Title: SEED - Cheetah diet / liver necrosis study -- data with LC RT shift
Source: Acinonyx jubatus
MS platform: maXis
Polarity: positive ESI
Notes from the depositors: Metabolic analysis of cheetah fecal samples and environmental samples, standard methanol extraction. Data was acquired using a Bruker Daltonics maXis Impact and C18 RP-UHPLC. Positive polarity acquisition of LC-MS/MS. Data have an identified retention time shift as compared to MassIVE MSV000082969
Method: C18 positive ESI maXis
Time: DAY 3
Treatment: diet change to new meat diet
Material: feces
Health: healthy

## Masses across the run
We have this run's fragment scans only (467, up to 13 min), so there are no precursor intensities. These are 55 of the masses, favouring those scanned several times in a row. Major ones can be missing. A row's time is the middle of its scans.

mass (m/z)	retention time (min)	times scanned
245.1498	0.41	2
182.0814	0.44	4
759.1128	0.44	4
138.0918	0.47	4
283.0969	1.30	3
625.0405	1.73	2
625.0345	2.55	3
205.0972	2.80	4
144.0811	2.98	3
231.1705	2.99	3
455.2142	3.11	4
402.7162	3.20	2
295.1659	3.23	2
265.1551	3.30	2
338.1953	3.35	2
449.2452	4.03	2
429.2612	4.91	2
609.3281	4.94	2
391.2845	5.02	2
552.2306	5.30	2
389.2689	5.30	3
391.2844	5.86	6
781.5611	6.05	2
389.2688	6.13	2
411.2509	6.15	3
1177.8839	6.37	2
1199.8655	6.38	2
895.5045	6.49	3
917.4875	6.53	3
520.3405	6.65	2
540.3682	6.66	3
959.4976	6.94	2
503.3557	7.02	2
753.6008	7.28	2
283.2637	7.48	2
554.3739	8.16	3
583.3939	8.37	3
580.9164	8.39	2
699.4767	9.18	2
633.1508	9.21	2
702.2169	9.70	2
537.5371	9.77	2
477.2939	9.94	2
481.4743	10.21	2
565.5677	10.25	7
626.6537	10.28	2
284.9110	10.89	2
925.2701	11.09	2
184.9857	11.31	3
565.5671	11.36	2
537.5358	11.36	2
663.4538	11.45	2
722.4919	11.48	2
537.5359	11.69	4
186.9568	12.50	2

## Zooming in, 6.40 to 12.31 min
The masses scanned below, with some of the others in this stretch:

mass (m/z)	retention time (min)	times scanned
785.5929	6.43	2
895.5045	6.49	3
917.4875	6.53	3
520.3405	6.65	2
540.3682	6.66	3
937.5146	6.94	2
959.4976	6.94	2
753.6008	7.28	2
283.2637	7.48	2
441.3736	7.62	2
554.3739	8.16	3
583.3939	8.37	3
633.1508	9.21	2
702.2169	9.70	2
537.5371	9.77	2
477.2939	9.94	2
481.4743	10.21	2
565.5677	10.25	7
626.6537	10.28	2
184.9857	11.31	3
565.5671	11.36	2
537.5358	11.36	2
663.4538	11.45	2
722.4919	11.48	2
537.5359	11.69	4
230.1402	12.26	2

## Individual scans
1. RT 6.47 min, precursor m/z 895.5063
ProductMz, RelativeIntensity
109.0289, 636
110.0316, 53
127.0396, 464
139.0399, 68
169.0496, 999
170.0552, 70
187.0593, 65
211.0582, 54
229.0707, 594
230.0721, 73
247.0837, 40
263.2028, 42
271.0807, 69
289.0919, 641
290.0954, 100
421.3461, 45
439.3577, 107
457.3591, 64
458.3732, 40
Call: Composition C47H75O16+; not identified further. Confidence 0.94.
Assigned peaks: 439.3577: C30H47O2+; 421.3461: C30H45O+; 289.0919: C12H17O8+; 229.0707: C10H13O6+; 169.0496: C8H9O4+; 139.0399: C7H7O3+; 127.0396: C6H7O3+; 109.0289: C6H5O2+

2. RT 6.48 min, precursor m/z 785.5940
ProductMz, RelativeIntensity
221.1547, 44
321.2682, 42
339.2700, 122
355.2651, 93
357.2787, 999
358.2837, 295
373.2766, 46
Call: Composition C48H81O8+; not identified further. Confidence 0.99.
Assigned peaks: 357.2787: C24H37O2+; 355.2651: C24H35O2+; 339.2700: C24H35O+; 221.1547: C14H21O2+

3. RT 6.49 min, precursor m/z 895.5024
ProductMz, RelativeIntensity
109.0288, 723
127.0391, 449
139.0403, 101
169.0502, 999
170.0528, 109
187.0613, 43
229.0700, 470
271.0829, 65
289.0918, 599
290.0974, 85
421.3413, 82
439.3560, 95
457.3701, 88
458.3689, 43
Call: Composition C47H75O16+; not identified further. Confidence 0.94.
Assigned peaks: 457.3701: C30H49O3+; 289.0918: C12H17O8+; 271.0829: C12H15O7+; 187.0613: C8H11O5+; 169.0502: C8H9O4+; 139.0403: C7H7O3+; 127.0391: C6H7O3+; 109.0288: C6H5O2+

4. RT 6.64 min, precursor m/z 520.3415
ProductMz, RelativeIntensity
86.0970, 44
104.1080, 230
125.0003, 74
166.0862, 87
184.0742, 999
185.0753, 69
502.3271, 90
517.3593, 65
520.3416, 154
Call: Fragments are those of a lysophosphatidylcholine. Mass fits LPC 18:2, C26H50NO7P, as [M+H]+.
Assigned peaks: 520.3416: precursor; 184.0742: C5H15NO4P+; 166.0862: C9H12NO2+; 125.0003: C2H6O4P+; 104.1080: C5H14NO+; 86.0970: C5H12N+

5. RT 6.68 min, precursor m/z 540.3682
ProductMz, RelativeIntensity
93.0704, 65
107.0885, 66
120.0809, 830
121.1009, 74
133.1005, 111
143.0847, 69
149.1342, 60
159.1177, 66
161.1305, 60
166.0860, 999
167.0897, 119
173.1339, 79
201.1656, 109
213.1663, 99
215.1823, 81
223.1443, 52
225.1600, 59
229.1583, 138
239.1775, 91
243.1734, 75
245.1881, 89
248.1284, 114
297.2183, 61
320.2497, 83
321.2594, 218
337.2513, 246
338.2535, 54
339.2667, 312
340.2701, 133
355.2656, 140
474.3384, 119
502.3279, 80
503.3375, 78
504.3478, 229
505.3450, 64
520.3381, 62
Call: [M+H]+ of C33H49NO5: Phe-DCA, CC(CCC(=O)NC(Cc1ccccc1)C(=O)O)C1CCC2C3CCC4CC(O)CCC4(C)C3CC(O)C12C, or an isomer much like it. Confidence 0.92.
Chance of each structure for C33H49NO5 [M+H]+: Phe-DCA, CC(CCC(=O)NC(Cc1ccccc1)C(=O)O)C1CCC2C3CCC4CC(O)CCC4(C)C3CC(O)C12C, p=36%; Phenylalanine conjugated chenodeoxycholic acid, CC(CCC(=O)NC(Cc1ccccc1)C(=O)O)C1CCC2C3C(O)CC4CC(O)CCC4(C)C3CCC12C, p=9%; something else, p=55%
Assigned peaks: 504.3478: C33H46NO3+ (2 H2O lost); 474.3384: C32H44NO2+; 321.2594: C24H33+; 248.1284: C14H18NO3+; 173.1339: C13H17+; 166.0860: C9H12NO2+; 159.1177: C12H15+; 133.1005: C10H13+; 121.1009: C9H13+; 120.0809: C8H10N+; 93.0704: C7H9+

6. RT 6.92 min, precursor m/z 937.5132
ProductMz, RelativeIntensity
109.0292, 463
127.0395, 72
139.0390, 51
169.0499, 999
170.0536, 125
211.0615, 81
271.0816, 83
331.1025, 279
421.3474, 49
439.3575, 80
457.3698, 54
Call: Composition C49H77O17+; not identified further. Confidence 0.94.
Assigned peaks: 457.3698: C30H49O3+; 439.3575: C30H47O2+; 421.3474: C30H45O+; 331.1025: C14H19O9+; 271.0816: C12H15O7+; 211.0615: C10H11O5+; 169.0499: C8H9O4+; 139.0390: C7H7O3+; 127.0395: C6H7O3+; 109.0292: C6H5O2+

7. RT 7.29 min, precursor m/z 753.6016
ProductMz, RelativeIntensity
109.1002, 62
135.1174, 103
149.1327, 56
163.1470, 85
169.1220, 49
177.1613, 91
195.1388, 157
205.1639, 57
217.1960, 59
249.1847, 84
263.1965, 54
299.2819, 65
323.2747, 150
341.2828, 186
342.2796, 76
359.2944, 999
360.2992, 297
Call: Composition C48H81O6+; not identified further. Confidence 1.00.
Assigned peaks: 359.2944: C24H39O2+; 323.2747: C24H35+; 249.1847: C16H25O2+; 217.1960: C16H25+; 195.1388: C12H19O2+; 169.1220: C10H17O2+; 149.1327: C11H17+; 135.1174: C10H15+

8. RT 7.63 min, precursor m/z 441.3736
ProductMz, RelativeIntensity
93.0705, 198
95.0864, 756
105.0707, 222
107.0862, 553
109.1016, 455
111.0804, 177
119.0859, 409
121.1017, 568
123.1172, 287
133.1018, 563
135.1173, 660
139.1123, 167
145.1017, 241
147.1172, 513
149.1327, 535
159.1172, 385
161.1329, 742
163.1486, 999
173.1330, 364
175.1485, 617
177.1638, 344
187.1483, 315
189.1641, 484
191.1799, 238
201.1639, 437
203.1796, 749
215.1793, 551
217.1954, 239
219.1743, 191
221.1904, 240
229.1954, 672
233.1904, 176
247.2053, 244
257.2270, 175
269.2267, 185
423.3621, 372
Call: Soyaspongenol C, C30H48O2, [M+H]+, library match (level 2). SMILES C(O)C1(C)C(O)CCC2(C)C1CCC1(C)C2CC=C2C3CC(C)(C)C=CC3(C)CCC21C.
Assigned peaks: 423.3621: C30H47O+ (H2O lost); 269.2267: C20H29+ (C10H20O2 lost); 257.2270: C19H29+ (C11H20O2 lost); 247.2053: C17H27O+ (C13H22O lost); 233.1904: C16H25O+; 229.1954: C17H25+; 221.1904: C15H25O+; 219.1743: C15H23O+; 217.1954: C16H25+; 215.1793: C16H23+; 203.1796: C15H23+; 201.1639: C15H21+; 191.1799: C14H23+; 189.1641: C14H21+; 187.1483: C14H19+; 177.1638: C13H21+; 175.1485: C13H19+; 173.1330: C13H17+; 163.1486: C12H19+; 161.1329: C12H17+; 159.1172: C12H15+; 149.1327: C11H17+; 147.1172: C11H15+; 145.1017: C11H13+; 135.1173: C10H15+; 133.1018: C10H13+; 123.1172: C9H15+; 121.1017: C9H13+; 119.0859: C9H11+; 111.0804: C7H11O+; 109.1016: C8H13+; 107.0862: C8H11+; 105.0707: C8H9+; 95.0864: C7H11+; 93.0705: C7H9+

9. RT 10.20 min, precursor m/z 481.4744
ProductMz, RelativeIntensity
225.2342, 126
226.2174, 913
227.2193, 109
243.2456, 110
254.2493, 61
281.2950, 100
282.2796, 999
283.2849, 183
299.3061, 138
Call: C30H61N2O2+; most likely C30H60N2O2 as [M+H]+. No structure assigned. Confidence 0.97.
Chance of each structure for C30H60N2O2 [M+H]+: CCCCCCCCCCCCCCCC(=O)NCCNC(=O)CCCCCCCCCCC (in silico), p=18%; something else, p=82%
Assigned peaks: 299.3061: C18H39N2O+ (C12H22O lost); 282.2796: C18H36NO+ (C12H25NO lost); 281.2950: C18H37N2+; 254.2493: C16H32NO+; 226.2174: C14H28NO+

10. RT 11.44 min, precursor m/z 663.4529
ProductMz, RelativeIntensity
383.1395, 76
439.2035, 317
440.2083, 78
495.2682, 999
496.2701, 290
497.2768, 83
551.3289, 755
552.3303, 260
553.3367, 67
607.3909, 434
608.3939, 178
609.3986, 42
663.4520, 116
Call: Level 2: Tris(2,4-di-tert-butylphenyl)phosphate | C42H63O4P | [M+H]+ | CC(C)(C)c1ccc(OP(=O)(Oc2ccc(C(C)(C)C)cc2C(C)(C)C)Oc2ccc(C(C)(C)C)cc2C(C)(C)C)c(C(C)(C)C)c1.
Assigned peaks: 663.4520: precursor; 607.3909: C38H56O4P+ (C4H8 lost); 551.3289: C34H48O4P+ (C8H16 lost); 495.2682: C30H40O4P+ (C12H24 lost); 439.2035: C26H32O4P+

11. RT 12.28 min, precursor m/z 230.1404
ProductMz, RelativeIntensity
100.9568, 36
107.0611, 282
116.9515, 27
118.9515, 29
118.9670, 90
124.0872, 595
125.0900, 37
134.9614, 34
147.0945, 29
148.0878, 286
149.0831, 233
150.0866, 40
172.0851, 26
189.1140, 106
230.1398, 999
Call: Composition C12H16N5+; not identified further. Confidence 1.00.
Assigned peaks: 230.1398: precursor; 189.1140: C10H13N4+ (C2H3N lost); 149.0831: C7H9N4+ (C5H7N lost); 148.0878: C8H10N3+ (C4H6N2 lost); 124.0872: C6H10N3+ (C6H6N2 lost); 107.0611: C6H7N2+ (C6H9N3 lost)

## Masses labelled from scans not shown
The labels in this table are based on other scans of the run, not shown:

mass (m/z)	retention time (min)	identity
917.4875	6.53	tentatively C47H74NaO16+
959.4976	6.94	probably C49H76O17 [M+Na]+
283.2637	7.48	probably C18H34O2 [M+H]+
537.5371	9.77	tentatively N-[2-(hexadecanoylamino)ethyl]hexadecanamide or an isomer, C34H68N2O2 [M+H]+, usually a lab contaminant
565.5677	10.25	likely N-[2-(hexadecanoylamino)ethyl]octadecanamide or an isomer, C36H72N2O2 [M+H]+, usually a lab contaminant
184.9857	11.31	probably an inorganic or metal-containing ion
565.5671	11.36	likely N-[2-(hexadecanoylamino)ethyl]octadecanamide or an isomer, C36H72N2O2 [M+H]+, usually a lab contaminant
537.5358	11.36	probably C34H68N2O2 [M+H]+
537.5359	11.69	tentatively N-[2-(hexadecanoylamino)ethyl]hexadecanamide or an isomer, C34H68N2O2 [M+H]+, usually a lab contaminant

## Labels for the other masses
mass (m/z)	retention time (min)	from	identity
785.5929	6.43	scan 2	C48H81O8+
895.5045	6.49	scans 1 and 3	C47H75O16+
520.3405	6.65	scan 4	LPC 18:2, C26H50NO7P [M+H]+
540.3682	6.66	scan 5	Phe-DCA or an isomer, C33H49NO5 [M+H]+
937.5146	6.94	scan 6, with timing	probably [M+H]+ of the molecule that gives 959.4976 (C49H76O17)
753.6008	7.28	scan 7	C48H81O6+
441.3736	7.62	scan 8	putatively Soyaspongenol C, C30H48O2 [M+H]+
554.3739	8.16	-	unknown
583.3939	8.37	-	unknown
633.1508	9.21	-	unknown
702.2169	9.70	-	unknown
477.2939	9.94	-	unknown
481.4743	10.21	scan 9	probably C30H60N2O2 [M+H]+
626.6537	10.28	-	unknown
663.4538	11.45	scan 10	putatively Tris(2,4-di-tert-butylphenyl)phosphate, C42H63O4P [M+H]+, usually a lab contaminant
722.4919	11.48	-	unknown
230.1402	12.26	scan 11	C12H16N5+

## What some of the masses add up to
- At 6.94 min, 2 masses probably come from one molecule, C49H76O17: 959.4976 [M+Na]+ and 937.5146 [M+H]+.